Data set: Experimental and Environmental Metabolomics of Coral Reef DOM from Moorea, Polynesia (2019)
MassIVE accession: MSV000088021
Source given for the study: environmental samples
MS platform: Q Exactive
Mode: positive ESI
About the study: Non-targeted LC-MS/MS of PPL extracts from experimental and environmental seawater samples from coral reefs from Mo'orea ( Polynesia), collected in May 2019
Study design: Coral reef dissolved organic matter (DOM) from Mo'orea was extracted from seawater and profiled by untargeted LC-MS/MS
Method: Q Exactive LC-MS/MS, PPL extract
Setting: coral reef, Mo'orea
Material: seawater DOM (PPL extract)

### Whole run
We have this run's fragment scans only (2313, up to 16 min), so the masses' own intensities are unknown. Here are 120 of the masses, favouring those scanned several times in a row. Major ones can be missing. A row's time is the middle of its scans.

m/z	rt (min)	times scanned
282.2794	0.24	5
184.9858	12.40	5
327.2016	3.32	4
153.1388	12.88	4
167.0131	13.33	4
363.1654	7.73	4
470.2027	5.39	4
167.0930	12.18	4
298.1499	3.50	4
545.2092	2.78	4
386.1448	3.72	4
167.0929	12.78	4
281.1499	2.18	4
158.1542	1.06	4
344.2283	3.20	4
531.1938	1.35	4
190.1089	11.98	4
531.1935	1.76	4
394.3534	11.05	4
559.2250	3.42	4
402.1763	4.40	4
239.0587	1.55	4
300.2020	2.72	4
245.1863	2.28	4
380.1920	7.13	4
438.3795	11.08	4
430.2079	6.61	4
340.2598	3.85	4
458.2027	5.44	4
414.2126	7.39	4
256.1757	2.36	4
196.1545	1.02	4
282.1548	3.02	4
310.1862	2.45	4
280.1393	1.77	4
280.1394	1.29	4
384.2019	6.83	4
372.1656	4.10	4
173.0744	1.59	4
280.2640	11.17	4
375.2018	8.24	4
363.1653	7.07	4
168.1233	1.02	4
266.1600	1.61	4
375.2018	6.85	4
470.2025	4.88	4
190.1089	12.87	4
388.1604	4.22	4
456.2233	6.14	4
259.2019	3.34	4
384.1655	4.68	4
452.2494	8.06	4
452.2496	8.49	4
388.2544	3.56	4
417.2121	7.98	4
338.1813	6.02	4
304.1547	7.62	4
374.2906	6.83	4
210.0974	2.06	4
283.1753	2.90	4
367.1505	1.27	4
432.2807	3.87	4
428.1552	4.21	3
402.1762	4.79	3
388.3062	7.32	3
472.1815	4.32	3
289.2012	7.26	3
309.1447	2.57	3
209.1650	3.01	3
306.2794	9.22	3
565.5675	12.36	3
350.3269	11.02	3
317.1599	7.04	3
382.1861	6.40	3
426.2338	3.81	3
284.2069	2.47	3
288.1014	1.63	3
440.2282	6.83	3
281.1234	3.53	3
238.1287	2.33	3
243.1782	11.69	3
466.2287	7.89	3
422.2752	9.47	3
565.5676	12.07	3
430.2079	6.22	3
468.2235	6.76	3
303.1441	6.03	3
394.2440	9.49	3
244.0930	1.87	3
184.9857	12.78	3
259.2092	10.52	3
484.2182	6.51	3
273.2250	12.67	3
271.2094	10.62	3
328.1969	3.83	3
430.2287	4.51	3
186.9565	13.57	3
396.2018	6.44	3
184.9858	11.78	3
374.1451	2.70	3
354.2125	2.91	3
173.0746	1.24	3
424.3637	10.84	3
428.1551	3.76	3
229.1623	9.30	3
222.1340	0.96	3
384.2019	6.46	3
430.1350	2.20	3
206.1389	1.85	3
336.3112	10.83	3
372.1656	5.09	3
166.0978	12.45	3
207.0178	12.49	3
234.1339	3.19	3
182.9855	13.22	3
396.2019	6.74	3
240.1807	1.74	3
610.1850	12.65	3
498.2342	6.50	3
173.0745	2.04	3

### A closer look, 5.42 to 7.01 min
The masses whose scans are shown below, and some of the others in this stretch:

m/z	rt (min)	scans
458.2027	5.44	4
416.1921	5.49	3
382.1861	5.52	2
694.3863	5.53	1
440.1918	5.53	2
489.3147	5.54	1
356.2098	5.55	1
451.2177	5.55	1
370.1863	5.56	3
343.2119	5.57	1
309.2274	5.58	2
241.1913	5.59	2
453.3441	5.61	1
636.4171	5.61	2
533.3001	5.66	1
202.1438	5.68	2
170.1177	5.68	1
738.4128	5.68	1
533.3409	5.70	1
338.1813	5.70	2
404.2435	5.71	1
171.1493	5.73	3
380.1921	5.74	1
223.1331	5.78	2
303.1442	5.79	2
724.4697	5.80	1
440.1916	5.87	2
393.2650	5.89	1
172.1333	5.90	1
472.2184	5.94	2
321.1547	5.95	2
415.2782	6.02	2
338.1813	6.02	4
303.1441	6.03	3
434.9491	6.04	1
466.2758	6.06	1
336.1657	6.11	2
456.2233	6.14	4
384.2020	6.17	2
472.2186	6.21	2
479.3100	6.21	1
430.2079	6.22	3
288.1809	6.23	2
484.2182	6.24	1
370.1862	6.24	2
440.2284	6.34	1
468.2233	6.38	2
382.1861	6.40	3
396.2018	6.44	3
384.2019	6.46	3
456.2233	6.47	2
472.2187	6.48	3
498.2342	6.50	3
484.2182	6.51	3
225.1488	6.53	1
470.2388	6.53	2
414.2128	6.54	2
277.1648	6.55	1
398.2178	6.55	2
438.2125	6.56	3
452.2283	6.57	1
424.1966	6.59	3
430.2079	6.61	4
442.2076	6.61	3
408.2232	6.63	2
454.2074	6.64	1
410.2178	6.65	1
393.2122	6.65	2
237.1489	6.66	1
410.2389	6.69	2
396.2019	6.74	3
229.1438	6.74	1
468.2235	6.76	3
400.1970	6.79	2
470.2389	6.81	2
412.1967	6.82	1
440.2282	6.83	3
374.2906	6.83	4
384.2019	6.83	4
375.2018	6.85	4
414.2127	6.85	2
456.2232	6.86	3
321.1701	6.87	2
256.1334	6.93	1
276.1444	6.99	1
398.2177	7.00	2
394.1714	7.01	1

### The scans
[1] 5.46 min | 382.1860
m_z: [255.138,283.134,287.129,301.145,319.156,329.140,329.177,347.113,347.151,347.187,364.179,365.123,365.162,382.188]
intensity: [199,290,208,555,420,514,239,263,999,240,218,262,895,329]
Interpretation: C19H28NO7+; most likely C19H24O7 as [M+NH4]+. No structure assigned.

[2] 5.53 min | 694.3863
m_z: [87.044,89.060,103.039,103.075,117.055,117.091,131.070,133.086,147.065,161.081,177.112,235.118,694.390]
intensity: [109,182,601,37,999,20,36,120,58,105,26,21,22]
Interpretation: [M+NH4]+ of C29H56O17; best candidate, uncertain: COC(=O)COCCOCCOCCOCCOCCOCCOCCOCCOCCOCCOCCOCCOCC(=O)O. Likely class: Carboxylic acids and derivatives.
Peaks:
- m/z 694.390 precursor
- m/z 161.081 C7H13O4+
- m/z 147.065 C6H11O4+
- m/z 133.086 C6H13O3+
- m/z 117.055 C5H9O3+
- m/z 103.039 C4H7O3+
- m/z 89.060 C4H9O2+
- m/z 87.044 C4H7O2+
Structure candidates for C29H56O17 [M+NH4]+, most likely first:
- 62% COC(=O)COCCOCCOCCOCCOCCOCCOCCOCCOCCOCCOCCOCCOCC(=O)O
- 38% none of these

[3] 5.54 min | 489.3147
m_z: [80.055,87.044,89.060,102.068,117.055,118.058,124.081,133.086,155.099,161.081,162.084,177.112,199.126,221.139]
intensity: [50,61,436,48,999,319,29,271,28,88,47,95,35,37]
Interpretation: Small ions: 161.081 C7H13O4+, 133.086 C6H13O3+, 117.055 C5H9O3+, 89.060 C4H9O2+, 87.044 C4H7O2+. Often a marker: 133.086 (polyethylene glycol unit), 89.060 (polyethylene glycol unit); isomers are possible.

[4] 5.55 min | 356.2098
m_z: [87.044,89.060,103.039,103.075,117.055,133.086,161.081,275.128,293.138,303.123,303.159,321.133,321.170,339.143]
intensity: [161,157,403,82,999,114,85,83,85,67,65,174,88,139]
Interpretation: Small ions: 133.086 C6H13O3+, 117.055 C5H9O3+, 103.075 C5H11O2+, 103.039 C4H7O3+, 89.060 C4H9O2+, 87.044 C4H7O2+. Often a marker: 89.060 (polyethylene glycol unit); isomers are possible.

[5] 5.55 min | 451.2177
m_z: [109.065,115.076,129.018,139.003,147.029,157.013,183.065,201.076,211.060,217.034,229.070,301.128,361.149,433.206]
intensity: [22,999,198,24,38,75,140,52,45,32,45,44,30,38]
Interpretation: C20H35O11+; most likely C20H34O11 as [M+H]+. No structure assigned.
Peaks:
- m/z 301.128 C14H21O7+
- m/z 229.070 C10H13O6+
- m/z 211.060 C10H11O5+
- m/z 201.076 C9H13O5+
- m/z 183.065 C9H11O4+
- m/z 157.013 C6H5O5+
- m/z 129.018 C5H5O4+
- m/z 115.076 C6H11O2+

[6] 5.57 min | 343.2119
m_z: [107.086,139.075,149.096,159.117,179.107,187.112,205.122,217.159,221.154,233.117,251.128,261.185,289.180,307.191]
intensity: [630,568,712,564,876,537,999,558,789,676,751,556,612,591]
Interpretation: C18H31O6+; most likely C18H30O6 as [M+H]+. No structure assigned.
Peaks:
- m/z 307.191 C18H27O4+ (loss of 2 H2O)
- m/z 289.180 C18H25O3+ (loss of 3 H2O)
- m/z 261.185 C17H25O2+
- m/z 221.154 C14H21O2+
- m/z 217.159 C15H21O+
- m/z 187.112 C13H15O+
- m/z 179.107 C11H15O2+
- m/z 159.117 C12H15+
- m/z 149.096 C10H13O+
- m/z 139.075 C8H11O2+
- m/z 107.086 C8H11+

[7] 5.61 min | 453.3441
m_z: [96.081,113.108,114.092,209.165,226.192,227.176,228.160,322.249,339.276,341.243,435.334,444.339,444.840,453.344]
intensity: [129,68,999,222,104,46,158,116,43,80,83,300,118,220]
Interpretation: [M+H]+ of C24H44N4O4; best candidate, uncertain: O=C1CCCCCNC(=O)CCCCCNC(=O)CCCCCNC(=O)CCCCCN1.
Peaks:
- m/z 453.344 precursor
- m/z 435.334 C24H43N4O3+ (loss of H2O)
- m/z 341.243 C18H33N2O4+
- m/z 339.276 C18H35N4O2+
- m/z 322.249 C18H32N3O2+
- m/z 228.160 C12H22NO3+
- m/z 227.176 C12H23N2O2+
- m/z 226.192 C12H24N3O+
- m/z 209.165 C12H21N2O+
- m/z 114.092 C6H12NO+
- m/z 113.108 C6H13N2+
- m/z 96.081 C6H10N+
Structure candidates for C24H44N4O4 [M+H]+, most likely first:
- 55% O=C1CCCCCNC(=O)CCCCCNC(=O)CCCCCNC(=O)CCCCCN1
- 45% none of these

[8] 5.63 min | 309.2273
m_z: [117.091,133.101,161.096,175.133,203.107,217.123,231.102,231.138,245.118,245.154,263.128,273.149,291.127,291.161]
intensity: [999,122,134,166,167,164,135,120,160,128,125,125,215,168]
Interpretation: C15H33O6+; most likely C15H32O6 as [M+H]+. No structure assigned. This scan alone may not settle the call.
Peaks:
- m/z 175.133 C9H19O3+
- m/z 161.096 C11H13O+
- m/z 133.101 C10H13+
- m/z 117.091 C6H13O2+

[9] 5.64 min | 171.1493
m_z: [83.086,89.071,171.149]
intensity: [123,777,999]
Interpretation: C9H19N2O+; most likely C9H18N2O as [M+H]+. No structure assigned.
Peaks:
- m/z 171.149 precursor
- m/z 89.071 C3H9N2O+ (loss of C6H10)
- m/z 83.086 C6H11+ (loss of C3H8N2O)
Structure candidates for C9H18N2O [M+H]+, most likely first:
- 8% 2-amino-N-cyclohexylpropanamide, CC(N)C(=O)NC1CCCCC1
- 4% 2-(methylamino)-N-(1-methylcyclopentyl)acetamide, CNCC(=O)NC1(C)CCCC1
- 4% 1-Cyclohexyl-3-ethylurea, CCNC(=O)NC1CCCCC1
- 84% none of these

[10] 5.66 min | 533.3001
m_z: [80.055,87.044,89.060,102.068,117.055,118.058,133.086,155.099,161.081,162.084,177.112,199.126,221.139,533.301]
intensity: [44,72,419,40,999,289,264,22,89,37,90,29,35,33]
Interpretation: Best ion formula, uncertain: C22H46NO13+. The selected precursor is its M+1 isotope peak.

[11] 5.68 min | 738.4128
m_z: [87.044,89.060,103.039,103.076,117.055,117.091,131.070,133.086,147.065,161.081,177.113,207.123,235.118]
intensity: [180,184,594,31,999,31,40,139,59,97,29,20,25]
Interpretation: [M+NH4]+ of C31H60O18; best candidate, uncertain: COC(=O)COCCOCCOCCOCCOCCOCCOCCOCCOCCOCCOCCOCCOCCOCC(=O)O. Likely class: Carboxylic acids and derivatives.
Peaks:
- m/z 161.081 C7H13O4+
- m/z 147.065 C6H11O4+
- m/z 133.086 C6H13O3+
- m/z 131.070 C6H11O3+
- m/z 117.055 C5H9O3+
- m/z 103.039 C4H7O3+
- m/z 89.060 C4H9O2+
- m/z 87.044 C4H7O2+
Structure candidates for C31H60O18 [M+NH4]+, most likely first:
- 54% COC(=O)COCCOCCOCCOCCOCCOCCOCCOCCOCCOCCOCCOCCOCCOCC(=O)O
- 46% none of these

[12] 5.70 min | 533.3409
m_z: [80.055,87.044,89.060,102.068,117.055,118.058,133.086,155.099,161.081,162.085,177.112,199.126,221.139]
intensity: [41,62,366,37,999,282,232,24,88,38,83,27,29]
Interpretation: Small ions: 161.081 C7H13O4+, 133.086 C6H13O3+, 117.055 C5H9O3+, 89.060 C4H9O2+, 87.044 C4H7O2+. Often a marker: 133.086 (polyethylene glycol unit), 89.060 (polyethylene glycol unit); isomers are possible.

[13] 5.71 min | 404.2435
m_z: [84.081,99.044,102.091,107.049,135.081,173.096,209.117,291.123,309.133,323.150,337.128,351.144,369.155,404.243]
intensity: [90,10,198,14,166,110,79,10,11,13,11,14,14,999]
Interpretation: C23H34NO5+; most likely C23H33NO5 as [M+H]+. No structure assigned. Likely class: Benzene and substituted derivatives.
Peaks:
- m/z 404.243 precursor
- m/z 291.123 C16H19O5+
- m/z 209.117 C12H17O3+
- m/z 173.096 C12H13O+
- m/z 135.081 C9H11O+
- m/z 107.049 C7H7O+
- m/z 102.091 C5H12NO+
- m/z 99.044 C5H7O2+
- m/z 84.081 C5H10N+
Structure candidates for C23H33NO5 [M+H]+, most likely first:
- 10% CN(C)CC(O)COc1ccc(C(C)(C)c2ccc(OCC(O)CO)cc2)cc1 (in silico)
- 9% CCNCC(O)COc1ccc(C(C)(C)c2ccc(OCC(O)CO)cc2)cc1 (in silico)
- 81% none of these

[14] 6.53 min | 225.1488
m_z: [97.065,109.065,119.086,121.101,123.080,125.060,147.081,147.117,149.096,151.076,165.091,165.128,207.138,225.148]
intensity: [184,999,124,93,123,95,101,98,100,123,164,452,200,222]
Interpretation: C13H21O3+; most likely C13H20O3 as [M+H]+. No structure assigned.
Peaks:
- m/z 225.148 precursor
- m/z 207.138 C13H19O2+ (loss of H2O)
- m/z 165.128 C11H17O+ (loss of C2H4O2)
- m/z 165.091 C10H13O2+ (loss of C3H8O)
- m/z 151.076 C9H11O2+ (loss of C4H10O)
- m/z 149.096 C10H13O+ (loss of C3H8O2)
- m/z 147.117 C11H15+ (loss of C2H6O3)
- m/z 147.081 C10H11O+
- m/z 125.060 C7H9O2+
- m/z 123.080 C8H11O+
- m/z 121.101 C9H13+
- m/z 119.086 C9H11+
- m/z 109.065 C7H9O+
- m/z 97.065 C6H9O+

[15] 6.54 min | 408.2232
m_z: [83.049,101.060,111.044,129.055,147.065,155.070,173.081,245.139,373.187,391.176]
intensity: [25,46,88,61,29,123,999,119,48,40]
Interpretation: C18H34NO9+; most likely C18H30O9 as [M+NH4]+. No structure assigned.
Peaks:
- m/z 373.187 C18H29O8+ (loss of H2O + NH3)
- m/z 245.139 C12H21O5+
- m/z 173.081 C8H13O4+
- m/z 155.070 C8H11O3+
- m/z 129.055 C6H9O3+
- m/z 111.044 C6H7O2+
- m/z 101.060 C5H9O2+
Structure candidates for C18H30O9 [M+NH4]+, most likely first:
- 13% O=C(O)CCCCC(=O)OCCCCOC(=O)CCCCC(=O)OCCO (in silico)
- 87% none of these

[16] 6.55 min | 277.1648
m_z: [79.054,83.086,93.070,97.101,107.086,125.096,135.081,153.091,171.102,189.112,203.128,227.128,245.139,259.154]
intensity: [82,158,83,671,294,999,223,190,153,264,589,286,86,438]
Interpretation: C13H25O6+; most likely C13H24O6 as [M+H]+. No structure assigned.
Peaks:
- m/z 259.154 C13H23O5+ (loss of H2O)
- m/z 245.139 C12H21O5+ (loss of CH4O)
- m/z 227.128 C12H19O4+
- m/z 203.128 C10H19O4+ (loss of C3H6O2)
- m/z 189.112 C9H17O4+ (loss of C4H8O2)
- m/z 171.102 C9H15O3+
- m/z 135.081 C9H11O+
- m/z 125.096 C8H13O+
- m/z 107.086 C8H11+
- m/z 97.101 C7H13+
- m/z 93.070 C7H9+
- m/z 83.086 C6H11+
- m/z 79.054 C6H7+
Structure candidates for C13H24O6 [M+H]+, most likely first:
- 7% 9-O-(2,3-dihydroxypropyl) 1-O-methyl nonanedioate, COC(=O)CCCCCCCC(=O)OCC(O)CO (in silico)
- 93% none of these

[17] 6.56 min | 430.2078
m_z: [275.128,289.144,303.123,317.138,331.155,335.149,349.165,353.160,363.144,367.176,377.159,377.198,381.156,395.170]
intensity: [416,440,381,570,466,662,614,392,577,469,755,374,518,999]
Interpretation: C20H32NO9+; most likely C20H28O9 as [M+NH4]+. No structure assigned.
Peaks:
- m/z 395.170 C20H27O8+ (loss of H2O + NH3)
- m/z 381.156 C19H25O8+
- m/z 377.159 C20H25O7+ (loss of 2 H2O + NH3)
- m/z 367.176 C19H27O7+ (loss of CH5NO2)
- m/z 363.144 C19H23O7+
- m/z 353.160 C18H25O7+ (loss of C2H7NO2)
- m/z 349.165 C19H25O6+
- m/z 335.149 C18H23O6+
- m/z 331.155 C19H23O5+
- m/z 317.138 C18H21O5+
- m/z 303.123 C17H19O5+
- m/z 289.144 C17H21O4+

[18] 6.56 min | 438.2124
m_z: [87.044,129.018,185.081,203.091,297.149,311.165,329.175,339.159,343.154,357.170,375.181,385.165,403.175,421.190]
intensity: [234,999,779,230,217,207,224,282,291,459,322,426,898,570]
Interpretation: C22H32NO8+; most likely C22H28O8 as [M+NH4]+. No structure assigned.
Peaks:
- m/z 403.175 C22H27O7+ (loss of H2O + NH3)
- m/z 385.165 C22H25O6+ (loss of 2 H2O + NH3)
- m/z 375.181 C21H27O6+ (loss of CH5NO2)
- m/z 357.170 C21H25O5+
- m/z 343.154 C20H23O5+
- m/z 339.159 C21H23O4+
- m/z 329.175 C20H25O4+
- m/z 311.165 C20H23O3+
- m/z 297.149 C19H21O3+
- m/z 203.091 C9H15O5+
- m/z 185.081 C9H13O4+
- m/z 129.018 C5H5O4+
- m/z 87.044 C4H7O2+

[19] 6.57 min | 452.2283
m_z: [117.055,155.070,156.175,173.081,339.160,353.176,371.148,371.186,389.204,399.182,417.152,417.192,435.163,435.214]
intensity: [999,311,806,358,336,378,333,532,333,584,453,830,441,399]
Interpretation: Composition C23H34NO8+; not identified further.
Peaks:
- m/z 417.192 C23H29O7+ (loss of H2O + NH3)
- m/z 399.182 C23H27O6+ (loss of 2 H2O + NH3)
- m/z 389.204 C18H31NO8+•
- m/z 371.186 C22H27O5+
- m/z 353.176 C22H25O4+
- m/z 339.160 C21H23O4+
- m/z 173.081 C8H13O4+
- m/z 156.175 C10H22N+
- m/z 155.070 C8H11O3+
- m/z 117.055 C5H9O3+

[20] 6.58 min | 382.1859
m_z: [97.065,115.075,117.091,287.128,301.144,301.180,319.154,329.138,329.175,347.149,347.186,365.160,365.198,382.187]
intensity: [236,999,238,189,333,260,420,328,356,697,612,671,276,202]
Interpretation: C19H28NO7+; most likely C19H24O7 as [M+NH4]+. No structure assigned.
Peaks:
- m/z 382.187 precursor
- m/z 365.160 C19H25O7+ (loss of NH3)
- m/z 347.149 C19H23O6+ (loss of H2O + NH3)
- m/z 329.138 C19H21O5+ (loss of 2 H2O + NH3)
- m/z 319.154 C18H23O5+ (loss of CH5NO2)
- m/z 301.144 C18H21O4+
- m/z 287.128 C17H19O4+
- m/z 117.091 C6H13O2+
- m/z 115.075 C6H11O2+
- m/z 97.065 C6H9O+

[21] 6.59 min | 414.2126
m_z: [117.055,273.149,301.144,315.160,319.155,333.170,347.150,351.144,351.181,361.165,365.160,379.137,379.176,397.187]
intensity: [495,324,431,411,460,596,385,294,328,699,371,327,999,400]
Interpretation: C20H32NO8+; most likely C20H28O8 as [M+NH4]+. No structure assigned.
Peaks:
- m/z 397.187 C20H29O8+ (loss of NH3)
- m/z 379.176 C20H27O7+ (loss of H2O + NH3)
- m/z 365.160 C19H25O7+
- m/z 361.165 C20H25O6+ (loss of 2 H2O + NH3)
- m/z 351.181 C19H27O6+ (loss of CH5NO2)
- m/z 351.144 C18H23O7+
- m/z 347.150 C19H23O6+
- m/z 333.170 C19H25O5+
- m/z 319.155 C18H23O5+
- m/z 315.160 C19H23O4+
- m/z 301.144 C18H21O4+
- m/z 273.149 C17H21O3+
- m/z 117.055 C5H9O3+

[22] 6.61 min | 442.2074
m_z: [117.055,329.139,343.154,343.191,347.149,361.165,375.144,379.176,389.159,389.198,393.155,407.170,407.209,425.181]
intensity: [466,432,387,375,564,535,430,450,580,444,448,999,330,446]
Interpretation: C21H32NO9+; most likely C21H28O9 as [M+NH4]+. No structure assigned.
Peaks:
- m/z 425.181 C21H29O9+ (loss of NH3)
- m/z 407.170 C21H27O8+ (loss of H2O + NH3)
- m/z 393.155 C20H25O8+
- m/z 389.159 C21H25O7+ (loss of 2 H2O + NH3)
- m/z 379.176 C20H27O7+ (loss of CH5NO2)
- m/z 375.144 C20H23O7+
- m/z 361.165 C20H25O6+
- m/z 347.149 C19H23O6+
- m/z 343.154 C20H23O5+
- m/z 329.139 C19H21O5+
- m/z 117.055 C5H9O3+

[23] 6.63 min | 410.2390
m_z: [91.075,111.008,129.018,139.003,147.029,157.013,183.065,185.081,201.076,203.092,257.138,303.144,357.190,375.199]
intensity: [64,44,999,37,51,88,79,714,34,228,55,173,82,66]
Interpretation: C18H36NO9+; most likely C18H32O9 as [M+NH4]+. No structure assigned.
Peaks:
- m/z 357.190 C18H29O7+ (loss of 2 H2O + NH3)
- m/z 203.092 C9H15O5+
- m/z 185.081 C9H13O4+
- m/z 183.065 C9H11O4+
- m/z 157.013 C6H5O5+
- m/z 147.029 C5H7O5+
- m/z 129.018 C5H5O4+
- m/z 111.008 C5H3O3+
- m/z 91.075 C4H11O2+

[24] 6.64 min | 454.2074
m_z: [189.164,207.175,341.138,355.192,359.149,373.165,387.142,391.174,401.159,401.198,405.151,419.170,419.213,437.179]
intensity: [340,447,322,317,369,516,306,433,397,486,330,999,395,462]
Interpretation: C22H32NO9+; most likely C22H28O9 as [M+NH4]+. No structure assigned.
Peaks:
- m/z 419.170 C22H27O8+ (loss of H2O + NH3)
- m/z 401.159 C22H25O7+ (loss of 2 H2O + NH3)
- m/z 373.165 C21H25O6+
- m/z 359.149 C20H23O6+
- m/z 341.138 C20H21O5+
- m/z 207.175 C14H23O+
- m/z 189.164 C14H21+

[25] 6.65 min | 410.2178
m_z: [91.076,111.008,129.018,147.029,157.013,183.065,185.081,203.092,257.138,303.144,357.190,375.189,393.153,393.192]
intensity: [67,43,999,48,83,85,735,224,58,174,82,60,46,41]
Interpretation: Composition C21H32NO7+; not identified further. This ion alone may not settle the call.
Peaks:
- m/z 393.192 C21H29O7+ (loss of NH3)
- m/z 357.190 C18H29O7+ (loss of C3H3N)
- m/z 303.144 C14H23O7+
- m/z 257.138 C13H21O5+
- m/z 203.092 C9H15O5+
- m/z 185.081 C9H13O4+
- m/z 183.065 C9H11O4+
- m/z 157.013 C6H5O5+
- m/z 147.029 C5H7O5+
- m/z 129.018 C5H5O4+
- m/z 111.008 C5H3O3+
- m/z 91.076 C4H11O2+

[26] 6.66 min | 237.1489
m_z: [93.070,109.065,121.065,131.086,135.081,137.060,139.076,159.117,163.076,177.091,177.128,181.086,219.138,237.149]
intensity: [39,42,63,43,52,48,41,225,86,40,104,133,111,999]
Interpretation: C14H21O3+; most likely C14H20O3 as [M+H]+. No structure assigned.
Peaks:
- m/z 237.149 precursor
- m/z 219.138 C14H19O2+ (loss of H2O)
- m/z 181.086 C10H13O3+ (loss of C4H8)
- m/z 177.128 C12H17O+ (loss of C2H4O2)
- m/z 177.091 C11H13O2+ (loss of C3H8O)
- m/z 163.076 C10H11O2+ (loss of C4H10O)
- m/z 159.117 C12H15+ (loss of C2H6O3)
- m/z 139.076 C8H11O2+ (loss of C6H10O)
- m/z 137.060 C8H9O2+
- m/z 135.081 C9H11O+
- m/z 131.086 C10H11+
- m/z 121.065 C8H9O+
- m/z 109.065 C7H9O+
- m/z 93.070 C7H9+

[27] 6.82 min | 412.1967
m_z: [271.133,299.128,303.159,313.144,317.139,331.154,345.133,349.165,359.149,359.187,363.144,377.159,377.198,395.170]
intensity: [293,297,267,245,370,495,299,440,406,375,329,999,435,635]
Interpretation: C20H30NO8+; most likely C20H26O8 as [M+NH4]+. No structure assigned.
Peaks:
- m/z 395.170 C20H27O8+ (loss of NH3)
- m/z 377.159 C20H25O7+ (loss of H2O + NH3)
- m/z 363.144 C19H23O7+
- m/z 359.149 C20H23O6+ (loss of 2 H2O + NH3)
- m/z 349.165 C19H25O6+ (loss of CH5NO2)
- m/z 345.133 C19H21O6+
- m/z 331.154 C19H23O5+
- m/z 317.139 C18H21O5+
- m/z 313.144 C19H21O4+
- m/z 303.159 C18H23O4+
- m/z 299.128 C18H19O4+
- m/z 271.133 C17H19O3+

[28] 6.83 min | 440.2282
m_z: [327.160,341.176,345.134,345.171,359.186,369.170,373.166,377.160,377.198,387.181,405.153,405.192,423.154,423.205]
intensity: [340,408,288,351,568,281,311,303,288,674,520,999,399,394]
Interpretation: C22H34NO8+; most likely C22H30O8 as [M+NH4]+. No structure assigned.
Peaks:
- m/z 405.192 C22H29O7+ (loss of H2O + NH3)
- m/z 387.181 C22H27O6+ (loss of 2 H2O + NH3)
- m/z 377.160 C20H25O7+
- m/z 373.166 C21H25O6+
- m/z 369.170 C22H25O5+
- m/z 359.186 C21H27O5+
- m/z 345.171 C20H25O5+
- m/z 345.134 C19H21O6+
- m/z 341.176 C21H25O4+
- m/z 327.160 C20H23O4+

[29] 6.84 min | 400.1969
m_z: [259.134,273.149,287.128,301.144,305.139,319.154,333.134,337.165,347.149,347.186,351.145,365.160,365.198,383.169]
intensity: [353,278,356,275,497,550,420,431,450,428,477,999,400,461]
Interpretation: C19H30NO8+; most likely C19H26O8 as [M+NH4]+. No structure assigned.
Peaks:
- m/z 383.169 C19H27O8+ (loss of NH3)
- m/z 365.160 C19H25O7+ (loss of H2O + NH3)
- m/z 351.145 C18H23O7+
- m/z 347.149 C19H23O6+ (loss of 2 H2O + NH3)
- m/z 337.165 C18H25O6+ (loss of CH5NO2)
- m/z 333.134 C18H21O6+
- m/z 319.154 C18H23O5+
- m/z 305.139 C17H21O5+
- m/z 301.144 C18H21O4+
- m/z 287.128 C17H19O4+
- m/z 273.149 C17H21O3+
- m/z 259.134 C16H19O3+

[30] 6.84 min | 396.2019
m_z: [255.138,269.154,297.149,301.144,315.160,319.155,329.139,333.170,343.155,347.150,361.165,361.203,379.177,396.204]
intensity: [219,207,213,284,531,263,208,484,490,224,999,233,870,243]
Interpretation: C20H30NO7+; most likely C20H26O7 as [M+NH4]+. No structure assigned.
Peaks:
- m/z 396.204 precursor
- m/z 379.177 C20H27O7+ (loss of NH3)
- m/z 361.165 C20H25O6+ (loss of H2O + NH3)
- m/z 347.150 C19H23O6+
- m/z 343.155 C20H23O5+ (loss of 2 H2O + NH3)
- m/z 333.170 C19H25O5+ (loss of CH5NO2)
- m/z 329.139 C19H21O5+
- m/z 319.155 C18H23O5+ (loss of C2H7NO2)
- m/z 315.160 C19H23O4+
- m/z 301.144 C18H21O4+
- m/z 297.149 C19H21O3+
- m/z 269.154 C18H21O2+
- m/z 255.138 C17H19O2+

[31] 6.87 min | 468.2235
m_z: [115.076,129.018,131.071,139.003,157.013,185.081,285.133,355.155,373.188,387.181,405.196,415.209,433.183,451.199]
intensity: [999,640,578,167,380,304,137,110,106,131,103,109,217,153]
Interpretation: C23H34NO9+; most likely C23H30O9 as [M+NH4]+. No structure assigned.
Peaks:
- m/z 387.181 C22H27O6+
- m/z 373.188 C21H27NO5+•
- m/z 355.155 C21H23O5+
- m/z 285.133 C14H21O6+
- m/z 185.081 C9H13O4+
- m/z 157.013 C6H5O5+
- m/z 131.071 C6H11O3+
- m/z 129.018 C5H5O4+
- m/z 115.076 C6H11O2+

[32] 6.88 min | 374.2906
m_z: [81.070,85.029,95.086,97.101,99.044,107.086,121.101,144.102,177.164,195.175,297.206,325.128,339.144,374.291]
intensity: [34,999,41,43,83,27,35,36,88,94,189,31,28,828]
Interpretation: [M+H]+ of CAR 13:0;O, C20H39NO5 (rule-based lipid annotation).
Peaks:
- m/z 374.291 precursor
- m/z 297.206 C17H29O4+
- m/z 195.175 C13H23O+
- m/z 177.164 C13H21+
- m/z 99.044 C5H7O2+
- m/z 97.101 C7H13+
- m/z 95.086 C7H11+
- m/z 85.029 C4H5O2+

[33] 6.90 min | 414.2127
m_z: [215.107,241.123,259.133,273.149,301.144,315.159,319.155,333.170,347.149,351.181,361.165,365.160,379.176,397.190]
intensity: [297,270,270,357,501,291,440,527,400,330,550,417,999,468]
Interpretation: C20H32NO8+; most likely C20H28O8 as [M+NH4]+. No structure assigned.
Peaks:
- m/z 379.176 C20H27O7+ (loss of H2O + NH3)
- m/z 365.160 C19H25O7+
- m/z 361.165 C20H25O6+ (loss of 2 H2O + NH3)
- m/z 351.181 C19H27O6+ (loss of CH5NO2)
- m/z 347.149 C19H23O6+
- m/z 333.170 C19H25O5+
- m/z 319.155 C18H23O5+
- m/z 315.159 C19H23O4+
- m/z 301.144 C18H21O4+
- m/z 273.149 C17H21O3+
- m/z 215.107 C14H15O2+

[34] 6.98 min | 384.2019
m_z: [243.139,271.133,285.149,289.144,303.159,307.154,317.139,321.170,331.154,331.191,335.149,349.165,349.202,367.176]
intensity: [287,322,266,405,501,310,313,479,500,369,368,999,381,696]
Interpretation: C19H30NO7+; most likely C19H26O7 as [M+NH4]+. No structure assigned.
Peaks:
- m/z 367.176 C19H27O7+ (loss of NH3)
- m/z 349.165 C19H25O6+ (loss of H2O + NH3)
- m/z 335.149 C18H23O6+
- m/z 331.154 C19H23O5+ (loss of 2 H2O + NH3)
- m/z 321.170 C18H25O5+ (loss of CH5NO2)
- m/z 317.139 C18H21O5+
- m/z 307.154 C17H23O5+ (loss of C2H7NO2)
- m/z 303.159 C18H23O4+
- m/z 289.144 C17H21O4+
- m/z 285.149 C18H21O3+
- m/z 271.133 C17H19O3+
- m/z 243.139 C16H19O2+

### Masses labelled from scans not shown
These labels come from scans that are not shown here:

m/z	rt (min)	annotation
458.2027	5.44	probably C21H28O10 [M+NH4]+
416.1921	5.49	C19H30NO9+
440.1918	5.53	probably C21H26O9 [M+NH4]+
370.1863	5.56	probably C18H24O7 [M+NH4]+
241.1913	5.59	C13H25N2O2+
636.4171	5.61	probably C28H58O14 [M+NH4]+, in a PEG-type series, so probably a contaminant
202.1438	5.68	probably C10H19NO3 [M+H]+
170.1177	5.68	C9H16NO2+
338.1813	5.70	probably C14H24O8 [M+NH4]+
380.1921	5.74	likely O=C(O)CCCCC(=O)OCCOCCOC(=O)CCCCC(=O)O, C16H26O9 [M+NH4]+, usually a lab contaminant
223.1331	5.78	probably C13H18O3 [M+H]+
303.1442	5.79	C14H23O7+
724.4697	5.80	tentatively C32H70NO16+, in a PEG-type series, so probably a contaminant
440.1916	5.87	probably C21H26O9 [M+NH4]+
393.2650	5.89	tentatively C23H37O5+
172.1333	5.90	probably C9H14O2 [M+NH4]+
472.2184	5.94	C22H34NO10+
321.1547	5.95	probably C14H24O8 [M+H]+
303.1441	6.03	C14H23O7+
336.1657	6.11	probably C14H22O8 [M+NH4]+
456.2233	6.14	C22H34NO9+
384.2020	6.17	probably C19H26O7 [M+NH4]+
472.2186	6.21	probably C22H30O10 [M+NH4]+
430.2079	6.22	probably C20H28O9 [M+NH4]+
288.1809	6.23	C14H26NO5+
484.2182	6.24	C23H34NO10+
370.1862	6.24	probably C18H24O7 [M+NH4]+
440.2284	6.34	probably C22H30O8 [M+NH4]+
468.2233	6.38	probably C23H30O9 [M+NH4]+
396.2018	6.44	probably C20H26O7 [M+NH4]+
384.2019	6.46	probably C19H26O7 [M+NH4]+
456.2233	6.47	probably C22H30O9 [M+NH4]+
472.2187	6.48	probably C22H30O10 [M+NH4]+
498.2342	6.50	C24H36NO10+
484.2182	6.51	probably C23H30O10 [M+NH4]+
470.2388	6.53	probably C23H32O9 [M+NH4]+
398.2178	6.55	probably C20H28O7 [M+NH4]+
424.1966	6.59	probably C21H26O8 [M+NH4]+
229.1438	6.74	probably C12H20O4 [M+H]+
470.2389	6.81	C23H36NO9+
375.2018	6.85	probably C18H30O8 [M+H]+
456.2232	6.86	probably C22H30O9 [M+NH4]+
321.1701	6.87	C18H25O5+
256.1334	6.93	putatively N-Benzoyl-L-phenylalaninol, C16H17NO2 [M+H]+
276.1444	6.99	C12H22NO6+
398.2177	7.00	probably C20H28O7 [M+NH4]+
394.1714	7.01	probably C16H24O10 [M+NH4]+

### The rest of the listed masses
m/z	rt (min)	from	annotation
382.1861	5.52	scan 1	probably C19H24O7 [M+NH4]+
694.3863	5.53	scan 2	tentatively COC(=O)COCCOCCOCCOCCOCCOCCOCCOCCOCCOCCOCCOCCOCC(=O)O, C29H56O17 [M+NH4]+, usually a lab contaminant
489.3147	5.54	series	likely an ethoxylated polymer, one of a series with steps of C2H4O
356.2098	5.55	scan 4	no label
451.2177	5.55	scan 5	probably C20H34O11 [M+H]+
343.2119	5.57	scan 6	probably C18H30O6 [M+H]+
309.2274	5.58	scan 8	probably C15H32O6 [M+H]+
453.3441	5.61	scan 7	tentatively O=C1CCCCCNC(=O)CCCCCNC(=O)CCCCCNC(=O)CCCCCN1, C24H44N4O4 [M+H]+, usually a lab contaminant
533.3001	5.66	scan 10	perhaps an isotope peak of C22H46NO13+
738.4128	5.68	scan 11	tentatively COC(=O)COCCOCCOCCOCCOCCOCCOCCOCCOCCOCCOCCOCCOCCOCC(=O)O, C31H60O18 [M+NH4]+, usually a lab contaminant
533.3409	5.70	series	likely an ethoxylated polymer, one of a series with steps of C2H4O
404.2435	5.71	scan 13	probably C23H33NO5 [M+H]+
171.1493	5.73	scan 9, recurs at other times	probably C9H18N2O [M+H]+ (perhaps background, or a peak's tail)
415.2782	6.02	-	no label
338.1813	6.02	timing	probably [M+NH4]+ of the molecule that gives 321.1547 (C14H24O8)
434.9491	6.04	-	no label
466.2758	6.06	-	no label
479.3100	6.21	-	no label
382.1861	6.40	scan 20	probably C19H24O7 [M+NH4]+
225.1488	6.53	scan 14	probably C13H20O3 [M+H]+
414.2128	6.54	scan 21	probably C20H28O8 [M+NH4]+
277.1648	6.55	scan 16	probably C13H24O6 [M+H]+
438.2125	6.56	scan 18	probably C22H28O8 [M+NH4]+
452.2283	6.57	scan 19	C23H34NO8+
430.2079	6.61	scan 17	probably C20H28O9 [M+NH4]+
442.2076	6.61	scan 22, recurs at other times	probably C21H28O9 [M+NH4]+ (perhaps background, or a peak's tail)
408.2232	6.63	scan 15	probably C18H30O9 [M+NH4]+
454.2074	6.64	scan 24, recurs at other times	probably C22H28O9 [M+NH4]+ (perhaps background, or a peak's tail)
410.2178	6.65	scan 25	probably C21H32NO7+
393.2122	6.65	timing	probably [M+H]+ of the molecule that gives 410.2389 (C18H32O9)
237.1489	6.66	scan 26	probably C14H20O3 [M+H]+
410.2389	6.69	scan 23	probably C18H32O9 [M+NH4]+
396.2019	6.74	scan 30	probably C20H26O7 [M+NH4]+
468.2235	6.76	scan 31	probably C23H30O9 [M+NH4]+
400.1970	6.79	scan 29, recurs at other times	probably C19H26O8 [M+NH4]+ (perhaps background, or a peak's tail)
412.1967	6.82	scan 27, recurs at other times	probably C20H26O8 [M+NH4]+ (perhaps background, or a peak's tail)
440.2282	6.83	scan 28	probably C22H30O8 [M+NH4]+
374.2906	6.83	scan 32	CAR 13:0;O, C20H39NO5 [M+H]+
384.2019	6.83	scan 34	probably C19H26O7 [M+NH4]+
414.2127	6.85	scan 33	probably C20H28O8 [M+NH4]+

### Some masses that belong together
- At 5.95 min, 2 masses probably come from one molecule, C14H24O8: 321.1547 [M+H]+ and 338.1813 [M+NH4]+.
- At 6.69 min, 2 masses probably come from one molecule, C18H32O9: 410.2389 [M+NH4]+ and 393.2122 [M+H]+.